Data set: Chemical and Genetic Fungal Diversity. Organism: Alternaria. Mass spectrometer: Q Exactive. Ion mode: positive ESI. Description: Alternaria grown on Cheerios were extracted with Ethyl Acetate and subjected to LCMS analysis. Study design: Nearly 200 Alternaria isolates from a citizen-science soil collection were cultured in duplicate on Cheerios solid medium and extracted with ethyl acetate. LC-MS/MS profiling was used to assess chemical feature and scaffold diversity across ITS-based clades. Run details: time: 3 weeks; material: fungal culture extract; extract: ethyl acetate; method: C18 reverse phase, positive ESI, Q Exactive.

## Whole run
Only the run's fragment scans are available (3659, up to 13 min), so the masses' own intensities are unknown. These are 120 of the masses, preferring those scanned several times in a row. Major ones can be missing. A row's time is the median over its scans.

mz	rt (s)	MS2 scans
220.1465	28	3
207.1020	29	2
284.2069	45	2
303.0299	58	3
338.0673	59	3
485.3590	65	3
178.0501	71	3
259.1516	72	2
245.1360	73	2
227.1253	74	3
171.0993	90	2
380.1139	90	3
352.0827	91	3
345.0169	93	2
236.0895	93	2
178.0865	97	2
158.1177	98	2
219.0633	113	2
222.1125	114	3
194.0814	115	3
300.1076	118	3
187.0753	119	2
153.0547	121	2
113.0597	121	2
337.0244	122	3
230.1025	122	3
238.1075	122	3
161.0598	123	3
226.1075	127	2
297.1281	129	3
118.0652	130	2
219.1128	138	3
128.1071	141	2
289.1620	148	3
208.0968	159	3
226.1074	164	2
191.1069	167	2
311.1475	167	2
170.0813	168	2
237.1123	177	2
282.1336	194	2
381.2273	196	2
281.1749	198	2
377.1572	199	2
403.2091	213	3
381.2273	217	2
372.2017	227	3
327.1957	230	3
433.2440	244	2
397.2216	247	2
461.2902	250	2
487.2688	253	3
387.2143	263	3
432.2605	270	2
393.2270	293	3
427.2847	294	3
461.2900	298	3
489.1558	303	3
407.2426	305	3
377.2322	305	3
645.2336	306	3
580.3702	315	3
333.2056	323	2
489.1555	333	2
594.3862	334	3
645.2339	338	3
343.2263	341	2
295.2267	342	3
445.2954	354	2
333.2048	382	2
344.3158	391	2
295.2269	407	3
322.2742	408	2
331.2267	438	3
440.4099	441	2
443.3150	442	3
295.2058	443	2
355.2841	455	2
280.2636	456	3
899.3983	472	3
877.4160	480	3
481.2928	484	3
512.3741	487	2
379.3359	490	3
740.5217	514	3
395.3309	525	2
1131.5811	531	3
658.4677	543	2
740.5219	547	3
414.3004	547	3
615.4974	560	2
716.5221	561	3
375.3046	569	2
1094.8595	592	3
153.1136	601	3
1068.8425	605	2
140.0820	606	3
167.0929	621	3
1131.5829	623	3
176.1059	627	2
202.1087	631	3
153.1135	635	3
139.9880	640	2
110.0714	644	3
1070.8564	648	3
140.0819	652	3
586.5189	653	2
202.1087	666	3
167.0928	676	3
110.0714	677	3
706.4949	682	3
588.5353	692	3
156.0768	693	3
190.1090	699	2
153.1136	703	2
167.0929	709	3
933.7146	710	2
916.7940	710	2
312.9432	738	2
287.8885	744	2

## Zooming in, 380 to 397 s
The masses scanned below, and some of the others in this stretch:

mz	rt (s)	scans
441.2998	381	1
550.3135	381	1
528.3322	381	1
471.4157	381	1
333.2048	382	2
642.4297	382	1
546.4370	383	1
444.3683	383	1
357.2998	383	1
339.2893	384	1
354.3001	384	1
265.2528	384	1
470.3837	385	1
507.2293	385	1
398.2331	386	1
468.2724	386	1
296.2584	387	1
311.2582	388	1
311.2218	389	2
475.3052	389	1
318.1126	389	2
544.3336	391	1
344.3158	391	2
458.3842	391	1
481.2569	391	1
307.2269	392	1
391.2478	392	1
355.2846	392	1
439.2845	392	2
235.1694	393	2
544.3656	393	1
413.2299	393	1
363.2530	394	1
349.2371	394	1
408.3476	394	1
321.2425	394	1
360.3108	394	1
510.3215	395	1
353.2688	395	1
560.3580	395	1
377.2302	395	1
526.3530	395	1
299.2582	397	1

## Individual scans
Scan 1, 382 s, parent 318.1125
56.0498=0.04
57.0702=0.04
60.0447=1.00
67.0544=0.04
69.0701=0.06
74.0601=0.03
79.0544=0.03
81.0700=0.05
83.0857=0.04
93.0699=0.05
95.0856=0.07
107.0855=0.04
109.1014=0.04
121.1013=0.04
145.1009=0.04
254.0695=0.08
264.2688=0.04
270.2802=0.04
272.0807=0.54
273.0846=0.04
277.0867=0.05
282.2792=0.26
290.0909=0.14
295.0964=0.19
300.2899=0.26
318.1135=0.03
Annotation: Small ions: 95.0856 C7H11+, 93.0699 C7H9+, 81.0700 C6H9+, 69.0701 C5H9+, 60.0447 C2H6NO+. Formula: undetermined. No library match.

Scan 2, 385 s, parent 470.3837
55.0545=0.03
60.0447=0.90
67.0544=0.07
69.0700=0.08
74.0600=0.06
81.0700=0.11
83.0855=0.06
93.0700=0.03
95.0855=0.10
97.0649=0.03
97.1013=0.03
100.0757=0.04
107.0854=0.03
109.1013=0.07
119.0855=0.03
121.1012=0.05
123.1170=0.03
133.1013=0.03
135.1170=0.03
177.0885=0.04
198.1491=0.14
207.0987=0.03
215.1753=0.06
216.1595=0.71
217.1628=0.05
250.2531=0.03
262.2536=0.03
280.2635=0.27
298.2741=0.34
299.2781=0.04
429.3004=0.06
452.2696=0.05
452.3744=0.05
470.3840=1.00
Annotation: A weak lead: Cer 27:2;O4, C27H51NO5, [M+H]+.
Annotated peaks:
- m/z 60.0447 C2H6NO+
- m/z 67.0544 C5H7+
- m/z 69.0700 C5H9+
- m/z 74.0600 C3H8NO+
- m/z 81.0700 C6H9+
- m/z 83.0855 C6H11+
- m/z 95.0855 C7H11+
- m/z 100.0757 C5H10NO+
- m/z 109.1013 C8H13+
- m/z 121.1012 C9H13+
- m/z 198.1491 C11H20NO2+
- m/z 216.1595 C11H22NO3+
- m/z 280.2635 C18H34NO+
- m/z 298.2741 C18H36NO2+
- m/z 452.3744 C27H50NO4+
- m/z 470.3840 C27H52NO5+ (precursor)

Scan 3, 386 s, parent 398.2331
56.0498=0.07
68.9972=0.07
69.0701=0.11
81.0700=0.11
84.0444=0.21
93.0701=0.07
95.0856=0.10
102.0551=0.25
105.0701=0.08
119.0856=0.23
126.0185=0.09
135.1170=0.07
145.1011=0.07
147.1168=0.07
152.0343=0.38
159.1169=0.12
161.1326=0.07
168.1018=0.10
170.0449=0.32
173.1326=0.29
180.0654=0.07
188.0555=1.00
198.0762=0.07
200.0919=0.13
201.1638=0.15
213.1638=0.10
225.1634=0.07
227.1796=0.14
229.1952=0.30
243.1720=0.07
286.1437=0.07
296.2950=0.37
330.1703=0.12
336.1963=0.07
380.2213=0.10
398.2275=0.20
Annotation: C24H32NO4+; most likely C24H31NO4 as [M+H]+. No structure assigned. Likely class: Pyrrolines.
Annotated peaks:
- m/z 56.0498 C3H6N+
- m/z 68.9972 C3HO2+
- m/z 69.0701 C5H9+
- m/z 81.0700 C6H9+
- m/z 84.0444 C4H6NO+
- m/z 93.0701 C7H9+
- m/z 95.0856 C7H11+
- m/z 102.0551 C4H8NO2+
- m/z 105.0701 C8H9+
- m/z 119.0856 C9H11+
- m/z 126.0185 C5H4NO3+
- m/z 135.1170 C10H15+
- m/z 145.1011 C11H13+
- m/z 147.1168 C11H15+
- m/z 152.0343 C7H6NO3+
- m/z 159.1169 C12H15+
- m/z 161.1326 C12H17+
- m/z 168.1018 C9H14NO2+
- m/z 170.0449 C7H8NO4+
- m/z 173.1326 C13H17+
- m/z 180.0654 C9H10NO3+
- m/z 198.0762 C9H12NO4+
- m/z 200.0919 C9H14NO4+
- m/z 201.1638 C15H21+
- m/z 213.1638 C16H21+
- m/z 225.1634 C17H21+
- m/z 227.1796 C17H23+
- m/z 229.1952 C17H25+
- m/z 286.1437 C17H20NO3+
- m/z 330.1703 C19H24NO4+
- m/z 336.1963 C22H26NO2+
- m/z 380.2213 C24H30NO3+
Candidates for C24H31NO4 [M+H]+, with the chance of each:
- Altercrasin E, CC=CC1C=C2C=CC3CC(C)CCC3C2(C)C(=O)C12C(=O)NC(C(C)O)C2=O: 0.15
- CC=CC=CC1C=CC2CC(C)C=CC2C1(C)C(O)=C1C(=O)NC(C(C)O)C1=O (in silico): 0.10
- something else: 0.75

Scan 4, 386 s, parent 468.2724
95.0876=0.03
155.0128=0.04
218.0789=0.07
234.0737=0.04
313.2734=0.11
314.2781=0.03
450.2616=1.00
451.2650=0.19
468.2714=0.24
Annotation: C26H39NNaO5+; most likely C26H39NO5 as [M+Na]+. No structure assigned.
Annotated peaks:
- m/z 218.0789 C10H13NNaO3+
- m/z 450.2616 C26H37NNaO4+
- m/z 468.2714 C26H39NNaO5+ (precursor)

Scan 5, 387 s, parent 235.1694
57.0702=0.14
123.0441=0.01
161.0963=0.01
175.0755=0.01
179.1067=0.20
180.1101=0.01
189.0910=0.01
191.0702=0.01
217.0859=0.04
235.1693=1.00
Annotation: Likely 3,5-Ditert-butyl-4-hydroxybenzaldehyde, CC(C)(C)c1cc(C=O)cc(C(C)(C)C)c1O (C15H22O2, [M+H]+).
Annotated peaks:
- m/z 57.0702 C4H9+ from *C(C)(C)C
- m/z 123.0441 C7H7O2+
- m/z 179.1067 C11H15O2+ from *c1cc(C=O)cc(C(C)(C)C)c1O
- m/z 235.1693 C15H23O2+ (precursor)
Candidates for C15H22O2 [M+H]+, with the chance of each:
- 3,5-Ditert-butyl-4-hydroxybenzaldehyde, CC(C)(C)c1cc(C=O)cc(C(C)(C)C)c1O: 0.87
- 3,5-Di-tert-butylsalicylaldehyde, CC(C)(C)c1cc(C=O)c(O)c(C(C)(C)C)c1: 0.06
- something else: 0.07

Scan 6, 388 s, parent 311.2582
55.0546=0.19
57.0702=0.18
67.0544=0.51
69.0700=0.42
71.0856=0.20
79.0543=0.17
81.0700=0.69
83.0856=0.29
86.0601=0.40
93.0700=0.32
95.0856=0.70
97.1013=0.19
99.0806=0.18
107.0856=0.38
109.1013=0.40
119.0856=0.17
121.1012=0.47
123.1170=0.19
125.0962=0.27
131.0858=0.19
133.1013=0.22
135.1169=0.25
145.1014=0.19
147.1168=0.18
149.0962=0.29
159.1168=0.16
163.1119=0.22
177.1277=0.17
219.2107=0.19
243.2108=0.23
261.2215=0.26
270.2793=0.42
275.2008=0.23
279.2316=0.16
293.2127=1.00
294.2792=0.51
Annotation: Composition C19H35O3+; not identified further.
Annotated peaks:
- m/z 55.0546 C4H7+
- m/z 57.0702 C4H9+
- m/z 67.0544 C5H7+
- m/z 69.0700 C5H9+
- m/z 71.0856 C5H11+
- m/z 79.0543 C6H7+
- m/z 81.0700 C6H9+
- m/z 83.0856 C6H11+
- m/z 93.0700 C7H9+
- m/z 95.0856 C7H11+
- m/z 97.1013 C7H13+
- m/z 99.0806 C6H11O+
- m/z 107.0856 C8H11+
- m/z 109.1013 C8H13+
- m/z 119.0856 C9H11+
- m/z 121.1012 C9H13+
- m/z 123.1170 C9H15+
- m/z 125.0962 C8H13O+
- m/z 131.0858 C10H11+
- m/z 133.1013 C10H13+
- m/z 135.1169 C10H15+
- m/z 145.1014 C11H13+
- m/z 147.1168 C11H15+
- m/z 149.0962 C10H13O+
- m/z 159.1168 C12H15+
- m/z 163.1119 C11H15O+
- m/z 219.2107 C16H27+
- m/z 243.2108 C18H27+
- m/z 261.2215 C18H29O+
- m/z 279.2316 C18H31O2+

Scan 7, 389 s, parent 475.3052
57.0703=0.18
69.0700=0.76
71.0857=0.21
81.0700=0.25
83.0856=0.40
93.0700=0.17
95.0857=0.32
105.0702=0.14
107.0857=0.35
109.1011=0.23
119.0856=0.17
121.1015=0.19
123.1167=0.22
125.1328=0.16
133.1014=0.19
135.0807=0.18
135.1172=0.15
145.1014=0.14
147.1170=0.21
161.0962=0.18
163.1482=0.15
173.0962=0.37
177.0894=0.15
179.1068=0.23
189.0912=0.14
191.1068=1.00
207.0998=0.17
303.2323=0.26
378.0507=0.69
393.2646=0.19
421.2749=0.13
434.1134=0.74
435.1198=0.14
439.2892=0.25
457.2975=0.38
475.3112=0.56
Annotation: Small ions: 163.1482 C12H19+, 147.1170 C11H15+, 145.1014 C11H13+, 135.1172 C10H15+, 135.0807 C9H11O+, 133.1014 C10H13+, 125.1328 C9H17+, 123.1167 C9H15+, 121.1015 C9H13+, 119.0856 C9H11+, 109.1011 C8H13+, 107.0857 C8H11+, 105.0702 C8H9+, 95.0857 C7H11+, 93.0700 C7H9+, 83.0856 C6H11+, 81.0700 C6H9+, 71.0857 C5H11+, 69.0700 C5H9+, 57.0703 C4H9+. Formula: undetermined. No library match.

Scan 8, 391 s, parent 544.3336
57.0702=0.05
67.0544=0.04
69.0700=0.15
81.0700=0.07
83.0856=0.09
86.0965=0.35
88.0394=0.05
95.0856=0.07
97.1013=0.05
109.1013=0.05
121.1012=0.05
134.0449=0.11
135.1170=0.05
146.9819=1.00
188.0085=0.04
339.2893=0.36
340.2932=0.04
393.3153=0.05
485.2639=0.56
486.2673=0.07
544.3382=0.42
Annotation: Small ions: 97.1013 C7H13+, 95.0856 C7H11+, 86.0965 C5H12N+, 83.0856 C6H11+, 81.0700 C6H9+, 69.0700 C5H9+. Formula: undetermined. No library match.

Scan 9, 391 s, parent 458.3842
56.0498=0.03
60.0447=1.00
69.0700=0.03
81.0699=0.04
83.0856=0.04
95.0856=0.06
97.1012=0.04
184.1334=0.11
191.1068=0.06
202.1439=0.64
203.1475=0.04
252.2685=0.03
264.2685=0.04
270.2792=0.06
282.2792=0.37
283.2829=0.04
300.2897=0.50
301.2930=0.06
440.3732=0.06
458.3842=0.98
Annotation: A weak lead: Cer 26:0;O5, C26H53NO6, [M+H-H2O]+.
Annotated peaks:
- m/z 60.0447 C2H6NO+
- m/z 95.0856 C7H11+
- m/z 184.1334 C10H18NO2+
- m/z 191.1068 C12H15O2+
- m/z 202.1439 C10H20NO3+
- m/z 270.2792 C17H36NO+
- m/z 282.2792 C18H36NO+
- m/z 300.2897 C18H38NO2+
- m/z 440.3732 C26H50NO4+
- m/z 458.3842 C26H52NO5+ (precursor)

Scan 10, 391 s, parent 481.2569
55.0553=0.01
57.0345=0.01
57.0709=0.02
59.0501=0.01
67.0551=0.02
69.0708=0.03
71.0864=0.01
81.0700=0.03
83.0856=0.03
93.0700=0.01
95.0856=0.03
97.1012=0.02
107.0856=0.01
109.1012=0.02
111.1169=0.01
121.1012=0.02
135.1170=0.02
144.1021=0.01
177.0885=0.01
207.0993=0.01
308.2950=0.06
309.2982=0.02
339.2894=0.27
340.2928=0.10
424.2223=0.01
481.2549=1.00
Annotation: Composition C27H38NaO6+; not identified further. This ion alone may not settle the call.

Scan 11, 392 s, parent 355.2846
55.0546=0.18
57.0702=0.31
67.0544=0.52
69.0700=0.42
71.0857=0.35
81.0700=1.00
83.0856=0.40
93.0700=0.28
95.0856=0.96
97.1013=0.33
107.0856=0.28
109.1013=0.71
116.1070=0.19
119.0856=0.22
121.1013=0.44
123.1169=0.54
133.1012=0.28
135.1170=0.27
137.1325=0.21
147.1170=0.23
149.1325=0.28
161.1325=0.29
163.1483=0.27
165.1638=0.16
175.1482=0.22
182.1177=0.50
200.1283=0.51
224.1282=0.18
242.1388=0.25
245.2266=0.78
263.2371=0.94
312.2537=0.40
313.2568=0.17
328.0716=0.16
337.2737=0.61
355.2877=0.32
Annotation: C21H39O4+; most likely C21H38O4 as [M+H]+. No structure assigned.
Annotated peaks:
- m/z 55.0546 C4H7+
- m/z 57.0702 C4H9+
- m/z 67.0544 C5H7+
- m/z 69.0700 C5H9+
- m/z 71.0857 C5H11+
- m/z 81.0700 C6H9+
- m/z 83.0856 C6H11+
- m/z 93.0700 C7H9+
- m/z 95.0856 C7H11+
- m/z 97.1013 C7H13+
- m/z 107.0856 C8H11+
- m/z 109.1013 C8H13+
- m/z 119.0856 C9H11+
- m/z 121.1013 C9H13+
- m/z 123.1169 C9H15+
- m/z 133.1012 C10H13+
- m/z 135.1170 C10H15+
- m/z 137.1325 C10H17+
- m/z 147.1170 C11H15+
- m/z 149.1325 C11H17+
- m/z 161.1325 C12H17+
- m/z 163.1483 C12H19+
- m/z 165.1638 C12H21+
- m/z 175.1482 C13H19+
- m/z 245.2266 C18H29+
- m/z 263.2371 C18H31O+
- m/z 337.2737 C21H37O3+
- m/z 355.2877 C21H39O4+ (precursor)

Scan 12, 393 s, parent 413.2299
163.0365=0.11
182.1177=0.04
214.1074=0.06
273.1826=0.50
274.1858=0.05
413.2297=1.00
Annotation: Tentatively Tricycloalternarene D, CC(=O)COC(C)CCCC(C)C1=CCC2(C)OC3=C(CC12)C(=O)C(O)CC3 or a related isomer (C23H34O5, [M+Na]+).
Annotated peaks:
- m/z 163.0365 C7H8NaO3+
- m/z 273.1826 C16H26NaO2+
- m/z 413.2297 C23H34NaO5+ (precursor)
Candidates for C23H34O5 [M+Na]+, with the chance of each:
- Tricycloalternarene D, CC(=O)COC(C)CCCC(C)C1=CCC2(C)OC3=C(CC12)C(=O)C(O)CC3: 0.42
- CC(=O)OCC(C)CCCC(C)C1=CCC2(C)OC3=C(CC12)C(=O)C(O)CC3: 0.10
- something else: 0.48

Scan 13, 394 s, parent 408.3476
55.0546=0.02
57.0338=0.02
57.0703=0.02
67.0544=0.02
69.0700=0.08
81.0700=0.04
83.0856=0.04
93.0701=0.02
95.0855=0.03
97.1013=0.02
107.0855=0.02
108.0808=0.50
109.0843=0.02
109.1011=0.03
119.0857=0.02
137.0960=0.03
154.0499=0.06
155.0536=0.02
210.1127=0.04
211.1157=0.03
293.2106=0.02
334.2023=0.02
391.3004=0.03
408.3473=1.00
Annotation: C25H46NO3+; most likely C25H45NO3 as [M+H]+. No structure assigned.
Annotated peaks:
- m/z 57.0703 C4H9+
- m/z 67.0544 C5H7+
- m/z 69.0700 C5H9+
- m/z 81.0700 C6H9+
- m/z 83.0856 C6H11+
- m/z 95.0855 C7H11+
- m/z 107.0855 C8H11+
- m/z 108.0808 C7H10N+
- m/z 109.1011 C8H13+
- m/z 137.0960 C9H13O+
- m/z 154.0499 C7H8NO3+
- m/z 210.1127 C11H16NO3+
- m/z 408.3473 C25H46NO3+ (precursor)

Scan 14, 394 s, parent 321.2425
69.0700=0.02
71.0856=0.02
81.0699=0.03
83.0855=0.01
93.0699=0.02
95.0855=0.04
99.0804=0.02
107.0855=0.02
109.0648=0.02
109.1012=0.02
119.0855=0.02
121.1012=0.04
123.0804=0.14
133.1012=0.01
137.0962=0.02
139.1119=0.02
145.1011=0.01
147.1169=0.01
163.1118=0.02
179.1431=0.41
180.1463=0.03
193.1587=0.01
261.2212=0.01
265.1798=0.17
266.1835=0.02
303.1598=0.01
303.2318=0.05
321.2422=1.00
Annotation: A weak lead: FA 20:4;O, C20H32O3, [M+H]+.
Annotated peaks:
- m/z 69.0700 C5H9+
- m/z 71.0856 C5H11+
- m/z 81.0699 C6H9+
- m/z 93.0699 C7H9+
- m/z 95.0855 C7H11+
- m/z 99.0804 C6H11O+
- m/z 107.0855 C8H11+
- m/z 109.0648 C7H9O+
- m/z 109.1012 C8H13+
- m/z 119.0855 C9H11+
- m/z 121.1012 C9H13+
- m/z 123.0804 C8H11O+
- m/z 137.0962 C9H13O+
- m/z 139.1119 C9H15O+
- m/z 163.1118 C11H15O+
- m/z 179.1431 C12H19O+
- m/z 265.1798 C16H25O3+
- m/z 303.2318 C20H31O2+
- m/z 321.2422 C20H33O3+ (precursor)

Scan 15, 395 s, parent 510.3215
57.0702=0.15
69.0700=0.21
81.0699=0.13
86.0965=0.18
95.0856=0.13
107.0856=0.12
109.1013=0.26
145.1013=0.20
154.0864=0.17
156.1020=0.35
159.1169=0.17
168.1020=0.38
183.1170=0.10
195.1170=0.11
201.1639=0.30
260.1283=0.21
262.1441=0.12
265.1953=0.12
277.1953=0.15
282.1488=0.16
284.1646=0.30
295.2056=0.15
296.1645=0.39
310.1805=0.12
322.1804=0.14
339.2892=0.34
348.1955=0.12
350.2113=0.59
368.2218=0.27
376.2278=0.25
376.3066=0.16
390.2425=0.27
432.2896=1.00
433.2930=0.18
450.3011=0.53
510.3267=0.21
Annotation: Best ion formula, uncertain: C31H44NO5+.
Annotated peaks:
- m/z 57.0702 C4H9+
- m/z 69.0700 C5H9+
- m/z 81.0699 C6H9+
- m/z 86.0965 C5H12N+
- m/z 95.0856 C7H11+
- m/z 107.0856 C8H11+
- m/z 109.1013 C8H13+
- m/z 145.1013 C11H13+
- m/z 154.0864 C8H12NO2+
- m/z 156.1020 C8H14NO2+
- m/z 159.1169 C12H15+
- m/z 168.1020 C9H14NO2+
- m/z 183.1170 C14H15+
- m/z 195.1170 C15H15+
- m/z 201.1639 C15H21+
- m/z 260.1283 C15H18NO3+
- m/z 262.1441 C15H20NO3+
- m/z 265.1953 C20H25+
- m/z 277.1953 C21H25+
- m/z 282.1488 C18H20NO2+
- m/z 284.1646 C18H22NO2+
- m/z 295.2056 C21H27O+
- m/z 296.1645 C19H22NO2+
- m/z 310.1805 C20H24NO2+
- m/z 322.1804 C21H24NO2+
- m/z 339.2892 C21H39O3+
- m/z 348.1955 C23H26NO2+
- m/z 350.2113 C23H28NO2+
- m/z 368.2218 C23H30NO3+
- m/z 376.2278 C25H30NO2+
- m/z 390.2425 C26H32NO2+
- m/z 432.2896 C29H38NO2+
- m/z 450.3011 C29H40NO3+
- m/z 510.3267 C31H44NO5+ (precursor)

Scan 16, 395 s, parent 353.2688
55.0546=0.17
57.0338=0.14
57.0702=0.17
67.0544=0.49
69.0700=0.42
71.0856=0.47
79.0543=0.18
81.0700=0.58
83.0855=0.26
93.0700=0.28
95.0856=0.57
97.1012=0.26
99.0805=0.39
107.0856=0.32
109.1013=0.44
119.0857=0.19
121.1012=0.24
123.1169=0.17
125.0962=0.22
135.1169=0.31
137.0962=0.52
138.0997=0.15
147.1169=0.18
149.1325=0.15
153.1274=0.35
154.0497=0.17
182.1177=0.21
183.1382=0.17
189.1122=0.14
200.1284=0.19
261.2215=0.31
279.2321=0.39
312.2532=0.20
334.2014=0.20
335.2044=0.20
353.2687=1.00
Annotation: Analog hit: MG 18:1 | [M+H-H2O]+ | delta +13.9793 | +O -H2. Ion formula C21H37O4+. The link is tentative.
Annotated peaks:
- m/z 55.0546 C4H7+
- m/z 57.0338 C3H5O+
- m/z 57.0702 C4H9+
- m/z 67.0544 C5H7+
- m/z 69.0700 C5H9+
- m/z 71.0856 C5H11+
- m/z 79.0543 C6H7+
- m/z 81.0700 C6H9+
- m/z 83.0855 C6H11+
- m/z 93.0700 C7H9+
- m/z 95.0856 C7H11+
- m/z 97.1012 C7H13+
- m/z 99.0805 C6H11O+
- m/z 107.0856 C8H11+
- m/z 109.1013 C8H13+
- m/z 121.1012 C9H13+
- m/z 123.1169 C9H15+
- m/z 125.0962 C8H13O+
- m/z 135.1169 C10H15+
- m/z 137.0962 C9H13O+
- m/z 149.1325 C11H17+
- m/z 153.1274 C10H17O+
- m/z 261.2215 C18H29O+
- m/z 279.2321 C18H31O2+
- m/z 353.2687 C21H37O4+ (precursor)

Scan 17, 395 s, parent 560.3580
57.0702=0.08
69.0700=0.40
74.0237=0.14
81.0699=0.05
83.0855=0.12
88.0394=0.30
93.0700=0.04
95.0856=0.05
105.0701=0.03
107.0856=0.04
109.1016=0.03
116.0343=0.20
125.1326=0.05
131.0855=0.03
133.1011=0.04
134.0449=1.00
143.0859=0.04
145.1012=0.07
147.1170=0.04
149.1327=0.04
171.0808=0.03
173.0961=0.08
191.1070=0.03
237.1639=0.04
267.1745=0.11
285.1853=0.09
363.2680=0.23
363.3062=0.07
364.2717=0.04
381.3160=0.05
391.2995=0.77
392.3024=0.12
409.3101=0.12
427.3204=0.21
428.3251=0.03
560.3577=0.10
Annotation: C32H50NO7+; most likely C32H49NO7 as [M+H]+. No structure assigned.
Annotated peaks:
- m/z 57.0702 C4H9+
- m/z 69.0700 C5H9+
- m/z 74.0237 C2H4NO2+
- m/z 81.0699 C6H9+
- m/z 83.0855 C6H11+
- m/z 88.0394 C3H6NO2+
- m/z 95.0856 C7H11+
- m/z 107.0856 C8H11+
- m/z 116.0343 C4H6NO3+
- m/z 125.1326 C9H17+
- m/z 134.0449 C4H8NO4+
- m/z 145.1012 C11H13+
- m/z 173.0961 C12H13O+
- m/z 237.1639 C18H21+
- m/z 267.1745 C19H23O+
- m/z 285.1853 C19H25O2+
- m/z 363.2680 C26H35O+
- m/z 381.3160 C27H41O+
- m/z 391.2995 C28H39O+
- m/z 409.3101 C28H41O2+
- m/z 427.3204 C28H43O3+
- m/z 560.3577 C32H50NO7+ (precursor)

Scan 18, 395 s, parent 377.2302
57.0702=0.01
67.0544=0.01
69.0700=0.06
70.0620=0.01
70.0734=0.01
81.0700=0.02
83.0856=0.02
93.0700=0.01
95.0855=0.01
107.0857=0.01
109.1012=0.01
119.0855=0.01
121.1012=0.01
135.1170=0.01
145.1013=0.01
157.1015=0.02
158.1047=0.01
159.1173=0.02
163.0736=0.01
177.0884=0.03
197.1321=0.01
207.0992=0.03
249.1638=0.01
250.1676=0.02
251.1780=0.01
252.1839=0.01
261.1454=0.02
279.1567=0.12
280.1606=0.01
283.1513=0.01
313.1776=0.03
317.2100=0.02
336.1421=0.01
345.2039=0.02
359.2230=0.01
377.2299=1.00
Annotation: C20H34NaO5+; most likely C20H34O5 as [M+Na]+. No structure assigned.
Annotated peaks:
- m/z 57.0702 C4H9+
- m/z 67.0544 C5H7+
- m/z 69.0700 C5H9+
- m/z 81.0700 C6H9+
- m/z 83.0856 C6H11+
- m/z 93.0700 C7H9+
- m/z 95.0855 C7H11+
- m/z 107.0857 C8H11+
- m/z 109.1012 C8H13+
- m/z 119.0855 C9H11+
- m/z 121.1012 C9H13+
- m/z 135.1170 C10H15+
- m/z 145.1013 C11H13+
- m/z 157.1015 C12H13+
- m/z 159.1173 C12H15+
- m/z 163.0736 C8H12NaO2+
- m/z 177.0884 C9H14NaO2+
- m/z 197.1321 C15H17+
- m/z 207.0992 C10H16NaO3+
- m/z 249.1638 C19H21+
- m/z 261.1454 C14H22NaO3+
- m/z 279.1567 C14H24NaO4+
- m/z 283.1513 C13H24NaO5+
- m/z 317.2100 C18H30NaO3+
- m/z 345.2039 C19H30NaO4+
- m/z 377.2299 C20H34NaO5+ (precursor)
Candidates for C20H34O5 [M+Na]+, with the chance of each:
- CCC1OC(=O)C(C)=CC(C)C(O)C(C)CCC(=O)C(C)C(O)C1C: 0.07
- CCC1OC(=O)C(C)C(O)C(C)C(O)C(C)CCC(=O)C(C)=CC1C: 0.06
- something else: 0.87

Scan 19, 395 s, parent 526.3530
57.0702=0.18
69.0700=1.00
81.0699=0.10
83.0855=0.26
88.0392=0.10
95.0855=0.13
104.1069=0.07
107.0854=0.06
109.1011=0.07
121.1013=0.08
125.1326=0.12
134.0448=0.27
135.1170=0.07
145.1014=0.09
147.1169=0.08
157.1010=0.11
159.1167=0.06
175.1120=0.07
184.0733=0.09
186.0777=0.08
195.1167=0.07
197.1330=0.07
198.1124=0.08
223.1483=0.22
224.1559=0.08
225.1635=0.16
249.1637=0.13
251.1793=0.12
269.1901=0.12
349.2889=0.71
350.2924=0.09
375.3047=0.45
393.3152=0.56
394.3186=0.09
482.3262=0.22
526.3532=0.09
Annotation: Composition C32H48NO5+; not identified further. A better scan would help confirm this.
Annotated peaks:
- m/z 57.0702 C4H9+
- m/z 69.0700 C5H9+
- m/z 81.0699 C6H9+
- m/z 83.0855 C6H11+
- m/z 88.0392 C3H6NO2+
- m/z 95.0855 C7H11+
- m/z 104.1069 C5H14NO+
- m/z 107.0854 C8H11+
- m/z 109.1011 C8H13+
- m/z 121.1013 C9H13+
- m/z 125.1326 C9H17+
- m/z 134.0448 C4H8NO4+
- m/z 135.1170 C10H15+
- m/z 145.1014 C11H13+
- m/z 147.1169 C11H15+
- m/z 157.1010 C12H13+
- m/z 159.1167 C12H15+
- m/z 175.1120 C12H15O+
- m/z 195.1167 C15H15+
- m/z 197.1330 C15H17+
- m/z 198.1124 C10H16NO3+
- m/z 223.1483 C17H19+
- m/z 225.1635 C17H21+
- m/z 249.1637 C19H21+
- m/z 251.1793 C19H23+
- m/z 269.1901 C19H25O+
- m/z 349.2889 C26H37+
- m/z 375.3047 C28H39+
- m/z 393.3152 C28H41O+
- m/z 482.3262 C30H44NO4+
- m/z 526.3532 C32H48NO5+ (precursor)

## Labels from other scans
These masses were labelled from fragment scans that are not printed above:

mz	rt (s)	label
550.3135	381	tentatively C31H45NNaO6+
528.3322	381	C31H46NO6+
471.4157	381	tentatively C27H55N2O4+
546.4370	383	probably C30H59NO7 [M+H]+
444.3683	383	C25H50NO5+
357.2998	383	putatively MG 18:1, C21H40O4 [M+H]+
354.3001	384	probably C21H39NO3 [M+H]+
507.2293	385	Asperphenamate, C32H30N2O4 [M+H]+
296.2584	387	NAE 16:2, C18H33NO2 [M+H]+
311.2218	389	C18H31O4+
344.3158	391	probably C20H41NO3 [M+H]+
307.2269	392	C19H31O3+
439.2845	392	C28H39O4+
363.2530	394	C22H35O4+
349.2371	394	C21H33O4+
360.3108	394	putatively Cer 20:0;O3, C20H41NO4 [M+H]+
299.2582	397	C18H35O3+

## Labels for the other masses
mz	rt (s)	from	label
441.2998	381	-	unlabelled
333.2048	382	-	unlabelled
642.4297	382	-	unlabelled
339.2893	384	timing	probably [M+H-H2O]+ of the molecule that gives 357.2998 (putatively MG 18:1)
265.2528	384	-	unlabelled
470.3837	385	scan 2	tentatively Cer 27:2;O4, C27H51NO5 [M+H]+
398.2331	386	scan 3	probably C24H31NO4 [M+H]+
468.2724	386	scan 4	probably C26H39NO5 [M+Na]+
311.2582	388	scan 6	C19H35O3+
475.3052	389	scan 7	unlabelled
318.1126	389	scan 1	unlabelled
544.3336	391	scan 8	unlabelled
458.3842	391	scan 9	tentatively Cer 26:0;O5, C26H53NO6 [M+H-H2O]+
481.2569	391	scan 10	probably C27H38NaO6+
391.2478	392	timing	probably [M+H]+ of the molecule that gives 413.2299 (tentatively Tricycloalternarene D or an isomer)
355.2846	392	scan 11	probably C21H38O4 [M+H]+
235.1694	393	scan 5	likely 3,5-Ditert-butyl-4-hydroxybenzaldehyde, C15H22O2 [M+H]+, usually a lab contaminant
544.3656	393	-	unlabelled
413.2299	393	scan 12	tentatively Tricycloalternarene D or an isomer, C23H34O5 [M+Na]+
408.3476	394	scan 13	probably C25H45NO3 [M+H]+
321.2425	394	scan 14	tentatively FA 20:4;O, C20H32O3 [M+H]+
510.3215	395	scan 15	tentatively C31H44NO5+
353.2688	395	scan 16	C21H37O4+
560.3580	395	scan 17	probably C32H49NO7 [M+H]+
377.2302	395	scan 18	probably C20H34O5 [M+Na]+
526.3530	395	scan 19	probably C32H48NO5+

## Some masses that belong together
- At 383 s, 2 masses probably come from one molecule, putatively MG 18:1 (C21H40O4): 357.2998 [M+H]+ and 339.2893 [M+H-H2O]+.
- At 393 s, 2 masses probably come from one molecule, tentatively Tricycloalternarene D or an isomer (C23H34O5): 413.2299 [M+Na]+ and 391.2478 [M+H]+.